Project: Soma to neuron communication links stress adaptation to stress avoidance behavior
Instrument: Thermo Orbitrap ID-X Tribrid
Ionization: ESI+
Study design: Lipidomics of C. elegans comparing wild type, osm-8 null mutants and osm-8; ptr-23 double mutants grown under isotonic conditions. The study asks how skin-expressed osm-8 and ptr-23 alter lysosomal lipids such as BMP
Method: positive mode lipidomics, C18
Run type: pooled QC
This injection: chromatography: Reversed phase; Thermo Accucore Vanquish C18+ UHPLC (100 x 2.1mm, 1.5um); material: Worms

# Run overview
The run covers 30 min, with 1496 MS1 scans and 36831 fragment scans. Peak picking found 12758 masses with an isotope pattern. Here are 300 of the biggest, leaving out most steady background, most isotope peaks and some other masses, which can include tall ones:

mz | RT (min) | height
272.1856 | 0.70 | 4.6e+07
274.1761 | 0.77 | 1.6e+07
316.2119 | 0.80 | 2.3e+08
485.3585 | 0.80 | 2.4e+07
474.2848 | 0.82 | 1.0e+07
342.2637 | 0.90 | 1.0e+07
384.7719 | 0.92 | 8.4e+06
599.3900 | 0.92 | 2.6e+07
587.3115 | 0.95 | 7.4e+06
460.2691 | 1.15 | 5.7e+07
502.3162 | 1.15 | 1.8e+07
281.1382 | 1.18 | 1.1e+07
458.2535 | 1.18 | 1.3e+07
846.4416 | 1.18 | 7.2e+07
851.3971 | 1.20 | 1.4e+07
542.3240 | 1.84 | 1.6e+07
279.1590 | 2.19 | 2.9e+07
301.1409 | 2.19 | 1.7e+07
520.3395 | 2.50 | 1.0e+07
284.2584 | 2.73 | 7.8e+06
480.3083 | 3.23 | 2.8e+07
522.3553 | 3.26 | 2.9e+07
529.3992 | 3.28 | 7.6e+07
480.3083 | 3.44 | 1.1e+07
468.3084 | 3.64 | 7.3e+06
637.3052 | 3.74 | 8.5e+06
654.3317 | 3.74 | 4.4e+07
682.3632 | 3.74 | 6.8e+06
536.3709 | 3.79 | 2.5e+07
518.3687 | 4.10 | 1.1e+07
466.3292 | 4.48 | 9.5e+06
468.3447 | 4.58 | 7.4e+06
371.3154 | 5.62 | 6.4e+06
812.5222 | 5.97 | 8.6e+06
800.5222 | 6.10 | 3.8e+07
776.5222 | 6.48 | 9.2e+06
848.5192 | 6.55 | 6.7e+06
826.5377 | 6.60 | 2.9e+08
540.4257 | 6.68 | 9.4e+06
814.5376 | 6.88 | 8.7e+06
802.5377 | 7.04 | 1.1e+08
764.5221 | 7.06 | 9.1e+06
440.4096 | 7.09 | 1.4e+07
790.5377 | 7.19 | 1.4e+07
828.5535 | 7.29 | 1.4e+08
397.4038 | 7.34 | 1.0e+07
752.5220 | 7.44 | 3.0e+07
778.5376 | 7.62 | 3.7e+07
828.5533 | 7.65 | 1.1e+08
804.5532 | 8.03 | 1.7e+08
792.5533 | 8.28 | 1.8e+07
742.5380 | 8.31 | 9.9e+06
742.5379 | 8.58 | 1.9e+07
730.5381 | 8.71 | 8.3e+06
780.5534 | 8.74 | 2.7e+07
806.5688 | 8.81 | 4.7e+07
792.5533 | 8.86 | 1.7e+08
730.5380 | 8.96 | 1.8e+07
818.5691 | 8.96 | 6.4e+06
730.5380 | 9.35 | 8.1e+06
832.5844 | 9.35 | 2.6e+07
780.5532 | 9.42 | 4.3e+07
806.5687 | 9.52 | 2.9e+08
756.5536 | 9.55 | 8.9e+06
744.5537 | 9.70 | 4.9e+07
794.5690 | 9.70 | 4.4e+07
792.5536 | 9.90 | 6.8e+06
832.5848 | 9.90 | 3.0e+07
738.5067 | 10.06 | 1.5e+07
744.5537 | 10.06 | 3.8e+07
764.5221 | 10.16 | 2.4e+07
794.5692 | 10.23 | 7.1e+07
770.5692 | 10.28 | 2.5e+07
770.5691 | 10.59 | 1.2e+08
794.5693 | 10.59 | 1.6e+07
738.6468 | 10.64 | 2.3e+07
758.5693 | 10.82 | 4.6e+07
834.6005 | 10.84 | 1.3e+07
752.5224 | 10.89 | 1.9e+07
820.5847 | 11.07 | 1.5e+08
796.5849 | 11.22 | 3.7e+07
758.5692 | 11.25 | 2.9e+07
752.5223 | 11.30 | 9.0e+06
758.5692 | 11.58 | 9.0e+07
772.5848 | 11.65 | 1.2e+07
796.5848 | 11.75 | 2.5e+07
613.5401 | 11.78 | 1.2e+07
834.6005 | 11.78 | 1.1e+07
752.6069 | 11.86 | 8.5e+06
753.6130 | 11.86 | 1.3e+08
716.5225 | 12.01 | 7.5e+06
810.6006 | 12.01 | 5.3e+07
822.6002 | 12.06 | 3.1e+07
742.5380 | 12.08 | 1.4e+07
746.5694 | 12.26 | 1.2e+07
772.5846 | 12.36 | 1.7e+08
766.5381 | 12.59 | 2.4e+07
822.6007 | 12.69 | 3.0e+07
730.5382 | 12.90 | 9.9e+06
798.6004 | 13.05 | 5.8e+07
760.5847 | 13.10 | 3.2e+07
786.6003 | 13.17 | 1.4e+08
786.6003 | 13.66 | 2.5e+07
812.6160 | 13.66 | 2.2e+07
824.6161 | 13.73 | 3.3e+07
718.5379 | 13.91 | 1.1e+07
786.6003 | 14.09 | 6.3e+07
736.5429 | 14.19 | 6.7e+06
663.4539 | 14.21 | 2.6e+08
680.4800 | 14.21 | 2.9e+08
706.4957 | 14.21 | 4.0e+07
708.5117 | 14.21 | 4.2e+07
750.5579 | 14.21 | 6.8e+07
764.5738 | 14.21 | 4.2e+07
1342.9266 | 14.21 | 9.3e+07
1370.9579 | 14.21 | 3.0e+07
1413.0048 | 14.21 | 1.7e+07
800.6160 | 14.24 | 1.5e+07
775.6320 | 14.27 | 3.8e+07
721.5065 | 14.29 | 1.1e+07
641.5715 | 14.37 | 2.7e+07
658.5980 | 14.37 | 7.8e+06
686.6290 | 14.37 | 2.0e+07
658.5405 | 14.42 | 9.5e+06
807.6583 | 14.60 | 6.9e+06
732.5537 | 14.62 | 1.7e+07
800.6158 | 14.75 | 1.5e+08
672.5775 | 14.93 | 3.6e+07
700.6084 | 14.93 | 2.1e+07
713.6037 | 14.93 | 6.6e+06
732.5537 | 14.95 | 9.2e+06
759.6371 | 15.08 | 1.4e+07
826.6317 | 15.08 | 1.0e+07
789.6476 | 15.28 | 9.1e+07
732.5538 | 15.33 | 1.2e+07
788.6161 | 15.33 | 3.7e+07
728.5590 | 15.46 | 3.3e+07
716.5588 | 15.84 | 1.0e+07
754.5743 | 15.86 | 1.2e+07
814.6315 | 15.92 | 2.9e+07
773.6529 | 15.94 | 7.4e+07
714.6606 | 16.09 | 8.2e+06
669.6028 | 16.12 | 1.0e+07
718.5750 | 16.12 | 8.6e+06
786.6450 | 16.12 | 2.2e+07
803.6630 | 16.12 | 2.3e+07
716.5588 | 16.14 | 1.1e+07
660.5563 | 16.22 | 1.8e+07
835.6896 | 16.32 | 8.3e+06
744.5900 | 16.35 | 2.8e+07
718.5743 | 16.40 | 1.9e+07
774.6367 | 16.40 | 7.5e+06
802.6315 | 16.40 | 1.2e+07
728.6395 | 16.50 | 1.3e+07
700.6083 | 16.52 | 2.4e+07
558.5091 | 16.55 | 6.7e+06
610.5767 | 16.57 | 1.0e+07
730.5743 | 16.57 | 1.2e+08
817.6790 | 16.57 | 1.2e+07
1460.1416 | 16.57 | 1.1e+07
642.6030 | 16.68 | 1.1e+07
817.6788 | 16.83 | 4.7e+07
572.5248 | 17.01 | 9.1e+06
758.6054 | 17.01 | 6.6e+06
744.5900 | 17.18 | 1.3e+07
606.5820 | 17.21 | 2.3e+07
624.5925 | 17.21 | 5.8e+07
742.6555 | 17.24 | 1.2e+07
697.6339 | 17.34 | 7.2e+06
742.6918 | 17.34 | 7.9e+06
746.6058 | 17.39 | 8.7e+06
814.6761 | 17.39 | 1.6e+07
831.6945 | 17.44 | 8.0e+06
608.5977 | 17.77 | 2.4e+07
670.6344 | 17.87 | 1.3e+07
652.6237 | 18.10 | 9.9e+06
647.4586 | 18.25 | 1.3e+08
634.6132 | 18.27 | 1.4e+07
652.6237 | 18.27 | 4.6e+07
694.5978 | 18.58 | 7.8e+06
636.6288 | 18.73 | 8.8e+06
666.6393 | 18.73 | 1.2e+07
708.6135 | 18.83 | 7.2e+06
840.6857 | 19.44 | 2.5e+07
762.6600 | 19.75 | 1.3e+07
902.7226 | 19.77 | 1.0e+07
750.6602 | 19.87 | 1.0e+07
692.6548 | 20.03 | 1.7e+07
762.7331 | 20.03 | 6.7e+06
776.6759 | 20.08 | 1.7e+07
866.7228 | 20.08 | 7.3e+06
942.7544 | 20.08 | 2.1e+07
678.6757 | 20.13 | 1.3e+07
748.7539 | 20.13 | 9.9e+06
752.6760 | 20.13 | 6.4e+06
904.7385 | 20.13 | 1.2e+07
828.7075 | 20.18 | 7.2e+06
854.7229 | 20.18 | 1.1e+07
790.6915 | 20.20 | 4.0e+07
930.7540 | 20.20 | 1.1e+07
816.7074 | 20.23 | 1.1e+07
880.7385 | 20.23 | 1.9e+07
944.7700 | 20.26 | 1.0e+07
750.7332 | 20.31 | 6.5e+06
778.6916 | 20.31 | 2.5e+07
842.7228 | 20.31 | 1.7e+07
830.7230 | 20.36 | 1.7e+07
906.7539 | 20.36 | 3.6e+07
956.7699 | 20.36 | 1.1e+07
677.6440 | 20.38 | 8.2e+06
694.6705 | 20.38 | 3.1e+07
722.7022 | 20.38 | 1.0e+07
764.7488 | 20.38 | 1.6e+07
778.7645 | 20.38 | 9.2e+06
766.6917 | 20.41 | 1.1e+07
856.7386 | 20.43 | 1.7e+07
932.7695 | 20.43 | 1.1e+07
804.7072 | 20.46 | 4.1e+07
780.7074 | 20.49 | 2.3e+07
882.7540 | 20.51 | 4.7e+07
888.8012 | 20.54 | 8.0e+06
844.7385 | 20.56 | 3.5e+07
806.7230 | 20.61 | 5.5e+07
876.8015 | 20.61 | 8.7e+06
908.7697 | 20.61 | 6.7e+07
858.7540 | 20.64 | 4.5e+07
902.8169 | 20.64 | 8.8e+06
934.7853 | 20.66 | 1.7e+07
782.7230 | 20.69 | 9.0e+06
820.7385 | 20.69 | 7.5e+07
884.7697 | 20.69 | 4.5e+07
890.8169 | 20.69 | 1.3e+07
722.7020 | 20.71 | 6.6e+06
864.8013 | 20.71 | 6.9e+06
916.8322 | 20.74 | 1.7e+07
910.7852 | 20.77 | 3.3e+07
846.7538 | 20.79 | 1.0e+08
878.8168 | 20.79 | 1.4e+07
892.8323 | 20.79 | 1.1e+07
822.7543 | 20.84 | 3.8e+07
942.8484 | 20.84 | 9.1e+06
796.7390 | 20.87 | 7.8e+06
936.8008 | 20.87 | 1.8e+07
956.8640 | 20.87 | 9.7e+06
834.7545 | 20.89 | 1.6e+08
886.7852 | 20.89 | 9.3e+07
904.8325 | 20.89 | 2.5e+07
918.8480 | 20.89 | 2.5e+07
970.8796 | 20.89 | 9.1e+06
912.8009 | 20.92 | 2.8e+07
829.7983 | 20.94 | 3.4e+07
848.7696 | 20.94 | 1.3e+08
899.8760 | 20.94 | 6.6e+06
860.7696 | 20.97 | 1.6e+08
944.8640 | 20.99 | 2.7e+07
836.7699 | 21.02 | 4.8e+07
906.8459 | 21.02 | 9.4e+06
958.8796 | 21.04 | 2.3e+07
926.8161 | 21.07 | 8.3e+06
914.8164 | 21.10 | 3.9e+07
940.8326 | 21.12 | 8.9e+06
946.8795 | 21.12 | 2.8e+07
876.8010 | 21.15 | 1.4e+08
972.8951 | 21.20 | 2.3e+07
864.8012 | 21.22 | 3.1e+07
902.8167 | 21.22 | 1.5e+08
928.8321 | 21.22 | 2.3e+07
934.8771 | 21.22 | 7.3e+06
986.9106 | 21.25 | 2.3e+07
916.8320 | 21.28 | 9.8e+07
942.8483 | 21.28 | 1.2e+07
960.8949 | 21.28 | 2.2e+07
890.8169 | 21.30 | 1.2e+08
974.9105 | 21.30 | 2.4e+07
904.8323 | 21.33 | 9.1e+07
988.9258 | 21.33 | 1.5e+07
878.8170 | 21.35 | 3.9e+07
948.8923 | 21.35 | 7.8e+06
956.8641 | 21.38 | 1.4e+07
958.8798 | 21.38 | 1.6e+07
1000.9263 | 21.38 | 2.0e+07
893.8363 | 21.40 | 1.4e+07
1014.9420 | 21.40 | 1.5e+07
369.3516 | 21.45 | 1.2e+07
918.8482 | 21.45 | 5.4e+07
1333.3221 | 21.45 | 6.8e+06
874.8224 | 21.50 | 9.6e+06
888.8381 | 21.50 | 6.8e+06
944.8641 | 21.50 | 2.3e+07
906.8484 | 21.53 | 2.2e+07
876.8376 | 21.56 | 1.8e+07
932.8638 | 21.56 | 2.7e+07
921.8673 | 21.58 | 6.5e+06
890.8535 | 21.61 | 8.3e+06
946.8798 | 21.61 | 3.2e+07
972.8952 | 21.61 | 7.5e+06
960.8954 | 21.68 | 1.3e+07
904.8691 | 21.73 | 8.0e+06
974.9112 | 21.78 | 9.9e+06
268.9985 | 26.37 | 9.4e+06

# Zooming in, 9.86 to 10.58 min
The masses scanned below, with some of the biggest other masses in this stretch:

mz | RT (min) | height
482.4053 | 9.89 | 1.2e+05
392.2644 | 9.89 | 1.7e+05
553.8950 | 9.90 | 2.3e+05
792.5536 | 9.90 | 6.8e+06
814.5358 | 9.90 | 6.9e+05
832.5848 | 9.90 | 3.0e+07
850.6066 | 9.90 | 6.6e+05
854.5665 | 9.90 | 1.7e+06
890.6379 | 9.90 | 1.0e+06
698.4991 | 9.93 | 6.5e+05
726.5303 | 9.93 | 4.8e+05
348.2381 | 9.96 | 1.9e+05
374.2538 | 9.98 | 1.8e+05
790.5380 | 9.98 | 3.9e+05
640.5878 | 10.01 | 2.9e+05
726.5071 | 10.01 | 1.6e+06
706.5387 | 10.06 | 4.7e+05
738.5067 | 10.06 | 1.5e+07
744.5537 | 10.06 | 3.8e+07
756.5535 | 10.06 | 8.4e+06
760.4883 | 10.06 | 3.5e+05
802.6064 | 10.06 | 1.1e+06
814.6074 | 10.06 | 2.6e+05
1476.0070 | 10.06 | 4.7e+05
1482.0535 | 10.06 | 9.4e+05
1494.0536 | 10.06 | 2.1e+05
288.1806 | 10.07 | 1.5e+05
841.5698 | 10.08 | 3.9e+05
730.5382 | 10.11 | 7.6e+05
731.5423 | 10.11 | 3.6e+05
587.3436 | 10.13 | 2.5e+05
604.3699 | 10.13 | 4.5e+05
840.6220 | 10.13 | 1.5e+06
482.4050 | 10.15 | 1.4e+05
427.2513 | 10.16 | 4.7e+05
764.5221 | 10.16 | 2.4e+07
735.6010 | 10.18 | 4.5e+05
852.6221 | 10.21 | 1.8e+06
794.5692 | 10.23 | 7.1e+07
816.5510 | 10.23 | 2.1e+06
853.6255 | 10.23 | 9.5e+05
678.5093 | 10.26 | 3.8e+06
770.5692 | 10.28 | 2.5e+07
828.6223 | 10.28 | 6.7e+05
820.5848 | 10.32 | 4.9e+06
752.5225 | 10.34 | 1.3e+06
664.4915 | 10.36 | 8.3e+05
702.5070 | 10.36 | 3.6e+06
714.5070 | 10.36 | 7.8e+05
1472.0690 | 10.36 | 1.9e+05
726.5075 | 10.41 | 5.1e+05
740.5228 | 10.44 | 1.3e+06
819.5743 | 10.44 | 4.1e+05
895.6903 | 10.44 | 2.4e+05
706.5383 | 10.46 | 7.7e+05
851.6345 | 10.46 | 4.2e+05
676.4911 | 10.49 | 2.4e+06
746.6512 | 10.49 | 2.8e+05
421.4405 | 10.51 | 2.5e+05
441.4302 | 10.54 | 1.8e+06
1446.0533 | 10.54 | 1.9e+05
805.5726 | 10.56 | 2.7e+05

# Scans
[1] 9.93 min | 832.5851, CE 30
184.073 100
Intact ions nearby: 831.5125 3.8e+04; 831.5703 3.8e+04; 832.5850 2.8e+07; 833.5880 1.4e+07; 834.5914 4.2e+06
Likely formula C48H82NO8P ([M+H]+, ion C48H83NO8P+).
Peak formulas, by exact mass:
  184.073 = C5H15NO4P+

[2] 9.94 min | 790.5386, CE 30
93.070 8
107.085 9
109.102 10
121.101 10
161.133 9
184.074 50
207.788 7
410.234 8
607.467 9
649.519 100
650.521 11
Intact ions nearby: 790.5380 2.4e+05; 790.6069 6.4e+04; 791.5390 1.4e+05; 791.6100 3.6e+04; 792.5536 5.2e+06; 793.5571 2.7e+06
The ion is C45H77NO8P+. Likely class: Glycerophospholipids.
Peak formulas, by exact mass:
  93.070 = C7H9+
  107.085 = C8H11+
  109.102 = C8H13+
  121.101 = C9H13+
  161.133 = C12H17+
  184.074 = C5H15NO4P+
  649.519 = C43H69O4+

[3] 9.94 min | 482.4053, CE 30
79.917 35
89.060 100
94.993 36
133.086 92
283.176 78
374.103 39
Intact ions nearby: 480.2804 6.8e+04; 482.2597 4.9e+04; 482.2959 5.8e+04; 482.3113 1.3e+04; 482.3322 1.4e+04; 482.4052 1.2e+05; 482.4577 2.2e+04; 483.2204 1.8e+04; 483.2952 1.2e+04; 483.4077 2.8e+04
Likely formula C25H52O7 ([M+NH4]+, ion C25H56NO7+).

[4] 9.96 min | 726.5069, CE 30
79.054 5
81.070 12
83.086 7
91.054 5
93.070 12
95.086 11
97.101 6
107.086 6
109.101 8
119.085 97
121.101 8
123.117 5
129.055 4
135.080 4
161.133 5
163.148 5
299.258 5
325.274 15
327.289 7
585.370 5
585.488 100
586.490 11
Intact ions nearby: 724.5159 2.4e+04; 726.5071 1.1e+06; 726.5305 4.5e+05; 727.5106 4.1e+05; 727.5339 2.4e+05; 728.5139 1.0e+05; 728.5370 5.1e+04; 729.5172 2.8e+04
Lipid: PE 35:4 (C40H72NO8P, [M+H]+).
Peak formulas, by exact mass:
  79.054 = C6H7+
  81.070 = C6H9+
  83.086 = C6H11+
  91.054 = C7H7+
  93.070 = C7H9+
  95.086 = C7H11+
  97.101 = C7H13+
  107.086 = C8H11+
  109.101 = C8H13+
  119.085 = C9H11+
  121.101 = C9H13+
  123.117 = C9H15+
  129.055 = C6H9O3+
  135.080 = C9H11O+
  161.133 = C12H17+
  163.148 = C12H19+
  299.258 = C18H35O3+
  327.289 = C20H39O3+
  585.488 = C38H65O4+

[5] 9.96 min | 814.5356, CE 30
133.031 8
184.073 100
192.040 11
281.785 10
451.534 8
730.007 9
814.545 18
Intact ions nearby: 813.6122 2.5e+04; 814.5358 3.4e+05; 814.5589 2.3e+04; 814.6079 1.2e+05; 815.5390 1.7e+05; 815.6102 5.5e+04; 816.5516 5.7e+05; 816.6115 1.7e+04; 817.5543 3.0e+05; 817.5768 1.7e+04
The ion is C45H78NNaO8P+. Likely class: Glycerophospholipids. Another ion of the same compound would help confirm this.
Peak formulas, by exact mass:
  192.040 = C4H12NNaO4P+

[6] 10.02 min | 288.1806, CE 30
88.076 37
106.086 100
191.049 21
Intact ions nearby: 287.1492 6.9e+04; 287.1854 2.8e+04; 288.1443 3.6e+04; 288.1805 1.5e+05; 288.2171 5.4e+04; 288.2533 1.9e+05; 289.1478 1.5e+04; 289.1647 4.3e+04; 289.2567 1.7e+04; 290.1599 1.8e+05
The ion is C14H26NO5+.
Peak formulas, by exact mass:
  88.076 = C4H10NO+
  106.086 = C4H12NO2+

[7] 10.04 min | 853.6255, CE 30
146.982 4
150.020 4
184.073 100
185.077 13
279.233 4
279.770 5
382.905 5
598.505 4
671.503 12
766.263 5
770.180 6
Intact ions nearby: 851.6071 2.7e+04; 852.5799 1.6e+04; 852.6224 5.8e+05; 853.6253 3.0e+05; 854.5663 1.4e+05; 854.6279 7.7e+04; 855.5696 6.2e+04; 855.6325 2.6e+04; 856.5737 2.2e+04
A weak lead: PC 40:6, C48H84NO8P, [M+NH4]+. The selected precursor is its M+2 isotope peak.

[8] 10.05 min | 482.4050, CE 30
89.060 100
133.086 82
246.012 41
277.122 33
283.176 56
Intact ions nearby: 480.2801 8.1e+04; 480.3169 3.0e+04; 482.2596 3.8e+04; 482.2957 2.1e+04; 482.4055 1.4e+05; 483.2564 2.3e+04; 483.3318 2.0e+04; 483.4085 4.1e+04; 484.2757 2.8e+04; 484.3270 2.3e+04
Likely formula C25H52O7 ([M+NH4]+, ion C25H56NO7+). A better scan would help confirm this.
Peak formulas, by exact mass:
  283.176 = C12H27O7+
Structure candidates for C25H52O7 [M+NH4]+, most likely first:
  CCCCCCCCCCCCCOCCOCCOCCOCCOCCOCCO, p=0.34
  not listed, p=0.66

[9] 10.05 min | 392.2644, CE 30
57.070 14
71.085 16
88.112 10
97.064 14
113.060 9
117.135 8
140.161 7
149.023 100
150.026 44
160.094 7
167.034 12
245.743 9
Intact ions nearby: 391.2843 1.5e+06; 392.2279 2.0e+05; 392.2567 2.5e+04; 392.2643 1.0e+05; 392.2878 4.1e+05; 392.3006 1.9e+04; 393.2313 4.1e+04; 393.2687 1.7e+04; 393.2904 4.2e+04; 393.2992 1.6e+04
Tentative composition C19H38NO7+. Another ion of the same compound would help confirm this. The spectrum may be mixed.
Peak formulas, by exact mass:
  57.070 = C4H9+
  71.085 = C5H11+
  88.112 = C5H14N+
  97.064 = C6H9O+
  113.060 = C6H9O2+
  149.023 = C8H5O3+
  167.034 = C8H7O4+

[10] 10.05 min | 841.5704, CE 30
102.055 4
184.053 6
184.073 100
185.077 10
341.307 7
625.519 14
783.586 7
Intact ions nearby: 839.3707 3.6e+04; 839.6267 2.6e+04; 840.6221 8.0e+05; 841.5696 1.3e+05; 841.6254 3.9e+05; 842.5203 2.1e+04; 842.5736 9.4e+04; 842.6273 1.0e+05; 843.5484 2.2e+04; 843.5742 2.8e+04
Tentative composition C45H82N2O10P+. The spectrum may be mixed.
Peak formulas, by exact mass:
  102.055 = C4H8NO2+
  184.073 = C5H15NO4P+
  625.519 = C41H69O4+

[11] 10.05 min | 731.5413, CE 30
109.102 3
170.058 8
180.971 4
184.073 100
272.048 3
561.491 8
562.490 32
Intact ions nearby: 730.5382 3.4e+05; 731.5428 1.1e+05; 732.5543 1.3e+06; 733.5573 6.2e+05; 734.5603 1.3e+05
Tentative composition C40H77NO8P+.

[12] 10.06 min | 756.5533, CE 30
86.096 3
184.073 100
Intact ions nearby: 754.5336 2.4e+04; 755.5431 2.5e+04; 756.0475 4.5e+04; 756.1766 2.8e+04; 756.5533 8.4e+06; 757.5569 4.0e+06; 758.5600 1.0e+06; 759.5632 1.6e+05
Likely formula C42H78NO8P ([M+H]+, ion C42H79NO8P+).
Peak formulas, by exact mass:
  184.073 = C5H15NO4P+

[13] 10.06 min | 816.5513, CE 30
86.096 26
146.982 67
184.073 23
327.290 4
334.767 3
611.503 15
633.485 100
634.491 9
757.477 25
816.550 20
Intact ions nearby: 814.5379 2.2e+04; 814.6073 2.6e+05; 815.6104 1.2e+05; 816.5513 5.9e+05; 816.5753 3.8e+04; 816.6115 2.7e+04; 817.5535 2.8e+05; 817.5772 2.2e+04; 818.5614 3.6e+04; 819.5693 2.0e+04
Likely formula C45H80NO8P ([M+Na]+, ion C45H80NNaO8P+).
Peak formulas, by exact mass:
  86.096 = C5H12N+
  146.982 = C2H5NaO4P+
  611.503 = C40H67O4+
  757.477 = C42H71NaO8P+ loss of C3H9N
  816.550 = C45H80NNaO8P+ precursor

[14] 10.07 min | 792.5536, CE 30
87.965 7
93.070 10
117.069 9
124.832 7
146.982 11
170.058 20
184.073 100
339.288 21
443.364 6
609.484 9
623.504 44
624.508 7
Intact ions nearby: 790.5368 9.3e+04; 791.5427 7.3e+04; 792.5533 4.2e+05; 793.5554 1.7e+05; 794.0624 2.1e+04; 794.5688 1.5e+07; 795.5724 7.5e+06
Likely formula C45H78NO8P ([M+H]+, ion C45H79NO8P+).
Peak formulas, by exact mass:
  93.070 = C7H9+
  117.069 = C9H9+
  170.058 = C4H13NO4P+
  184.073 = C5H15NO4P+
  339.288 = C21H39O3+
  443.364 = C26H52O3P+
  609.484 = C33H70O7P+
Structure candidates for C45H78NO8P [M+H]+, most likely first:
  PE-NMe2(18:2(9Z,12Z)/20:4(5Z,8Z,11Z,14Z)), CCCCCC=CCC=CCC=CCC=CCCCC(=O)OC(COC(=O)CCCCCCCC=CCC=CCCCCC)COP(=O)(O)OCCN(C)C, p=0.25
  PE-NMe2(20:4(5Z,8Z,11Z,14Z)/18:2(9Z,12Z)), CCCCCC=CCC=CCC=CCC=CCCCC(=O)OCC(COP(=O)(O)OCCN(C)C)OC(=O)CCCCCCCC=CCC=CCCCCC, p=0.23
  not listed, p=0.52

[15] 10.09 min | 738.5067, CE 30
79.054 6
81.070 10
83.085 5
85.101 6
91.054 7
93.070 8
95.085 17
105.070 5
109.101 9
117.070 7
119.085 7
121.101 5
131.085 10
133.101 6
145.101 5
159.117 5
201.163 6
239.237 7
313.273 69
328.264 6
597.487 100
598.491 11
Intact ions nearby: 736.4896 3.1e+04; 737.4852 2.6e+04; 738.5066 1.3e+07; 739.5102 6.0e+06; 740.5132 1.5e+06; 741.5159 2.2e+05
[M+H]+ of PE 36:5, C41H72NO8P (rule-based lipid annotation).
Peak formulas, by exact mass:
  79.054 = C6H7+
  81.070 = C6H9+
  83.085 = C6H11+
  85.101 = C6H13+
  91.054 = C7H7+
  93.070 = C7H9+
  95.085 = C7H11+
  105.070 = C8H9+
  109.101 = C8H13+
  117.070 = C9H9+
  119.085 = C9H11+
  121.101 = C9H13+
  131.085 = C10H11+
  133.101 = C10H13+
  145.101 = C11H13+
  159.117 = C12H15+
  201.163 = C15H21+
  239.237 = C16H31O+
  313.273 = C19H37O3+
  597.487 = C39H65O4+

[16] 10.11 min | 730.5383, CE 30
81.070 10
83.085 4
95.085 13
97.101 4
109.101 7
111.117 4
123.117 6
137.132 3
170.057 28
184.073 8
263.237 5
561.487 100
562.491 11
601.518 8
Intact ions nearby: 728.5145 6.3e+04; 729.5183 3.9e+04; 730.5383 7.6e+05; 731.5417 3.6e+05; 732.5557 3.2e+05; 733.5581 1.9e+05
Likely formula C40H76NO8P ([M+H]+, ion C40H77NO8P+).
Peak formulas, by exact mass:
  81.070 = C6H9+
  83.085 = C6H11+
  95.085 = C7H11+
  97.101 = C7H13+
  109.101 = C8H13+
  123.117 = C9H15+
  170.057 = C4H13NO4P+
  184.073 = C5H15NO4P+
  263.237 = C18H31O+
  561.487 = C36H65O4+
  601.518 = C39H69O4+
Structure candidates for C40H76NO8P [M+H]+, most likely first:
  PE-NMe2(18:2(9Z,12Z)/15:0), CCCCCC=CCC=CCCCCCCCC(=O)OCC(COP(=O)(O)OCCN(C)C)OC(=O)CCCCCCCCCCCCCC, p=0.29
  PE-NMe2(15:0/18:2(9Z,12Z)), CCCCCC=CCC=CCCCCCCCC(=O)OC(COC(=O)CCCCCCCCCCCCCC)COP(=O)(O)OCCN(C)C, p=0.27
  not listed, p=0.44

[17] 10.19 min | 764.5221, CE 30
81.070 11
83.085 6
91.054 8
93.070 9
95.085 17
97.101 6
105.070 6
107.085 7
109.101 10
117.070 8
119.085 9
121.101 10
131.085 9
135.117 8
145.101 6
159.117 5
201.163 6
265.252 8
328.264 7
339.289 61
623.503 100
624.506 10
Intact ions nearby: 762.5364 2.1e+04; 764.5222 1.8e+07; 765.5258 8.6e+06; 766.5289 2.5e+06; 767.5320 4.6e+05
Level 3: PE 38:6 | C43H74NO8P | [M+H]+.
Peak formulas, by exact mass:
  81.070 = C6H9+
  83.085 = C6H11+
  91.054 = C7H7+
  93.070 = C7H9+
  95.085 = C7H11+
  97.101 = C7H13+
  105.070 = C8H9+
  107.085 = C8H11+
  109.101 = C8H13+
  117.070 = C9H9+
  119.085 = C9H11+
  121.101 = C9H13+
  131.085 = C10H11+
  135.117 = C10H15+
  145.101 = C11H13+
  159.117 = C12H15+
  201.163 = C15H21+
  265.252 = C18H33O+
  339.289 = C21H39O3+
  623.503 = C41H67O4+

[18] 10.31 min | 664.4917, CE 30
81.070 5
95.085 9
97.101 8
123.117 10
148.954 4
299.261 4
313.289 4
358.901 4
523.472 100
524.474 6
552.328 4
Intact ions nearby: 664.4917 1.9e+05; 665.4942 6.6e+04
phosphatidylethanolamine; PE 30:0; C35H70NO8P; [M+H]+. Sum composition; the individual chains are not resolved.
Peak formulas, by exact mass:
  81.070 = C6H9+
  95.085 = C7H11+
  97.101 = C7H13+
  123.117 = C9H15+
  523.472 = C33H63O4+

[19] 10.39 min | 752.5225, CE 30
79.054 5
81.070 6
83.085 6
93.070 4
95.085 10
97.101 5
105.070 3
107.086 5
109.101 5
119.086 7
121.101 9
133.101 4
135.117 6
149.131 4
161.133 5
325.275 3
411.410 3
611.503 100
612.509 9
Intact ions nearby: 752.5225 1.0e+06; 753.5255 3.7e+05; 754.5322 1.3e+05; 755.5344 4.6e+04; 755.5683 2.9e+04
PE 37:5, C42H74NO8P, [M+H]+; phosphatidylethanolamine by its class-specific fragments. Only the total of carbons and double bonds is known.
Peak formulas, by exact mass:
  79.054 = C6H7+
  81.070 = C6H9+
  83.085 = C6H11+
  93.070 = C7H9+
  95.085 = C7H11+
  97.101 = C7H13+
  107.086 = C8H11+
  109.101 = C8H13+
  119.086 = C9H11+
  121.101 = C9H13+
  133.101 = C10H13+
  135.117 = C10H15+
  161.133 = C12H17+
  611.503 = C40H67O4+

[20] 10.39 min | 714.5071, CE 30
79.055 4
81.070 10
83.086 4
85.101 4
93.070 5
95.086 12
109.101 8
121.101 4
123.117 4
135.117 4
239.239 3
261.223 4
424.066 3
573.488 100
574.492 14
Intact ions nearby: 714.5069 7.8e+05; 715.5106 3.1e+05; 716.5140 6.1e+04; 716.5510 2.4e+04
phosphatidylethanolamine; PE 34:3; C39H72NO8P; [M+H]+. Sum composition; the individual chains are not resolved.
Peak formulas, by exact mass:
  81.070 = C6H9+
  93.070 = C7H9+
  95.086 = C7H11+
  109.101 = C8H13+
  121.101 = C9H13+
  123.117 = C9H15+
  573.488 = C37H65O4+

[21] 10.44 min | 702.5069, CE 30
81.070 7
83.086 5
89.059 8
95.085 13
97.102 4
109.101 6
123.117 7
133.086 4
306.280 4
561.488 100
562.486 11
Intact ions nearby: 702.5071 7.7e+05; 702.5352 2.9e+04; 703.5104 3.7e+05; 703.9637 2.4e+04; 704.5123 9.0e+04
phosphatidylethanolamine; PE 33:2; C38H72NO8P; [M+H]+. Sum composition; the individual chains are not resolved.
Peak formulas, by exact mass:
  81.070 = C6H9+
  83.086 = C6H11+
  95.085 = C7H11+
  97.102 = C7H13+
  109.101 = C8H13+
  123.117 = C9H15+
  561.488 = C36H65O4+

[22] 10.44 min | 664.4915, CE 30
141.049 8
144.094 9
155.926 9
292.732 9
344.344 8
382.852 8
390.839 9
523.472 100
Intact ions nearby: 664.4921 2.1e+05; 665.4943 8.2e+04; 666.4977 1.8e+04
Fragments are those of a phosphatidylethanolamine. Mass fits PE 30:0, C35H70NO8P, as [M+H]+.
Peak formulas, by exact mass:
  523.472 = C33H63O4+

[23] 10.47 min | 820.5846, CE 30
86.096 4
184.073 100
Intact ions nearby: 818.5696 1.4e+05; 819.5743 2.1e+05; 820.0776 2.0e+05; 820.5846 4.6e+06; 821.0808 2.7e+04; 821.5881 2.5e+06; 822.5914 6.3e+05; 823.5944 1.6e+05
Likely formula C47H82NO8P ([M+H]+, ion C47H83NO8P+).
Peak formulas, by exact mass:
  184.073 = C5H15NO4P+

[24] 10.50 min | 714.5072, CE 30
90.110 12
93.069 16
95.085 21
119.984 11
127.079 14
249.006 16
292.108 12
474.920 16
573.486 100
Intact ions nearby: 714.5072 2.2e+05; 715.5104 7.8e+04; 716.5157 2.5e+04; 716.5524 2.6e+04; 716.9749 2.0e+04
phosphatidylethanolamine; PE 34:3; C39H72NO8P; [M+H]+. Only the total of carbons and double bonds is known.
Peak formulas, by exact mass:
  93.069 = C7H9+
  95.085 = C7H11+
  119.984 = C2H3NO3P+
  292.108 = C15H19NO3P+
  573.486 = C37H65O4+

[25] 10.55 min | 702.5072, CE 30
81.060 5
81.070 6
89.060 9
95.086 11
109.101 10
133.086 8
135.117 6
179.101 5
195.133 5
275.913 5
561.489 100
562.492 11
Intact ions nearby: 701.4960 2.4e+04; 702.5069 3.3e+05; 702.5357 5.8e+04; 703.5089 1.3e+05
Fragments are those of a phosphatidylethanolamine. Mass fits PE 33:2, C38H72NO8P, as [M+H]+. Sum composition; the individual chains are not resolved.
Peak formulas, by exact mass:
  81.070 = C6H9+
  95.086 = C7H11+
  109.101 = C8H13+
  135.117 = C10H15+

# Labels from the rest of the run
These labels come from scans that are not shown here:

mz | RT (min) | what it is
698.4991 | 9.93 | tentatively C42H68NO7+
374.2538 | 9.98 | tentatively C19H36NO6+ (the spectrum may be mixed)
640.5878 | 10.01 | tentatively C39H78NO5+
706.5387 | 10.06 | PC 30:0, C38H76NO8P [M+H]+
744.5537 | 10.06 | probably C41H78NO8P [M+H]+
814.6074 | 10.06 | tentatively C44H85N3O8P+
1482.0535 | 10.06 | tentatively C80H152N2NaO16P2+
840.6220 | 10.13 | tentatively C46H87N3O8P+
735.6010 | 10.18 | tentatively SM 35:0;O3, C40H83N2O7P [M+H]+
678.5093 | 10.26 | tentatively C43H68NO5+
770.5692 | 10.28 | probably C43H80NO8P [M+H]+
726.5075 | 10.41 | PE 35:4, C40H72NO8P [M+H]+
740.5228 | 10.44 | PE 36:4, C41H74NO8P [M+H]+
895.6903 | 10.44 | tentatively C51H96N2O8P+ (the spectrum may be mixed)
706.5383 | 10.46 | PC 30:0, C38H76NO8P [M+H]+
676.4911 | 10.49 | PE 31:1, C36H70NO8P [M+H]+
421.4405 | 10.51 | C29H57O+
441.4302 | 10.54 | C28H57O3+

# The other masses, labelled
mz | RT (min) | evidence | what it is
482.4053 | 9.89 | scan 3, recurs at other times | probably C25H52O7 [M+NH4]+ (perhaps background, or a peak's tail)
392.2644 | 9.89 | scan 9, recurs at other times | tentatively C19H38NO7+ (the spectrum may be mixed) (perhaps background, or a peak's tail)
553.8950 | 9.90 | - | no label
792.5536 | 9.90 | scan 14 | probably C45H78NO8P [M+H]+
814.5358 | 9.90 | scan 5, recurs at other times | probably C45H78NNaO8P+ (perhaps background, or a peak's tail)
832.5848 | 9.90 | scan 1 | probably C48H82NO8P [M+H]+
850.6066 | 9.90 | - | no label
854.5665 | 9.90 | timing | probably [M+Na]+ of the molecule that gives 832.5848 (C48H82NO8P)
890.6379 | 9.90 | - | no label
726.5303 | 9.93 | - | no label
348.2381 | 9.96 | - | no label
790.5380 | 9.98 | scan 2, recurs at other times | C45H77NO8P+ (perhaps background, or a peak's tail)
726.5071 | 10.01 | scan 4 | PE 35:4, C40H72NO8P [M+H]+
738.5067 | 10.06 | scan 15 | PE 36:5, C41H72NO8P [M+H]+
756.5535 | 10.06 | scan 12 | probably C42H78NO8P [M+H]+
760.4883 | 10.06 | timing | probably [M+Na]+ of the molecule that gives 738.5067 (PE 36:5)
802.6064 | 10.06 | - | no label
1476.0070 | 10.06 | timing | probably [2M+H]+ of the molecule that gives 738.5067 (PE 36:5)
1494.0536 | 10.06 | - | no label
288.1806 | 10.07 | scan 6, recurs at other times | C14H26NO5+ (perhaps background, or a peak's tail)
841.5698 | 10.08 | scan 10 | tentatively C45H82N2O10P+ (the spectrum may be mixed)
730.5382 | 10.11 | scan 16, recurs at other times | probably C40H76NO8P [M+H]+ (perhaps background, or a peak's tail)
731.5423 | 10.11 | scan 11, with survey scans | probably an isotope peak of 730.5382
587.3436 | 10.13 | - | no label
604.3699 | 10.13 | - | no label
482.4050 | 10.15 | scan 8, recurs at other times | probably C25H52O7 [M+NH4]+ (perhaps background, or a peak's tail)
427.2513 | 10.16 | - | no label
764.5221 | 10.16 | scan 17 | PE 38:6, C43H74NO8P [M+H]+
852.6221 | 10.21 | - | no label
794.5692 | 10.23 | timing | probably [M+H]+ of the molecule that gives 816.5510 (C45H80NO8P)
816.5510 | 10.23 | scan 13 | probably C45H80NO8P [M+Na]+
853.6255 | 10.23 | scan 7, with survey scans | probably an isotope peak of 852.6221
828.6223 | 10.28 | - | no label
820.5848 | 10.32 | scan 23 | probably C47H82NO8P [M+H]+
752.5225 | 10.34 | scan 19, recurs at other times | PE 37:5, C42H74NO8P [M+H]+ (perhaps background, or a peak's tail)
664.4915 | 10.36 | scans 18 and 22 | PE 30:0, C35H70NO8P [M+H]+
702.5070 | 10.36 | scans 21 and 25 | PE 33:2, C38H72NO8P [M+H]+
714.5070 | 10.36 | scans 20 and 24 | PE 34:3, C39H72NO8P [M+H]+
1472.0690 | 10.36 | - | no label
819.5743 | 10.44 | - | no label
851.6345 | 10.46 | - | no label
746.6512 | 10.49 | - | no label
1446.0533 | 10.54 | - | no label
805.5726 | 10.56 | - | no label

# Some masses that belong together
- At 9.90 min, 2 masses probably come from one molecule, C48H82NO8P: 832.5848 [M+H]+ and 854.5665 [M+Na]+.
- At 10.06 min, 3 masses probably come from one molecule, PE 36:5 (C41H72NO8P): 738.5067 [M+H]+, 760.4883 [M+Na]+ and 1476.0070 [2M+H]+.
- At 10.23 min, 2 masses probably come from one molecule, C45H80NO8P: 816.5510 [M+Na]+ and 794.5692 [M+H]+.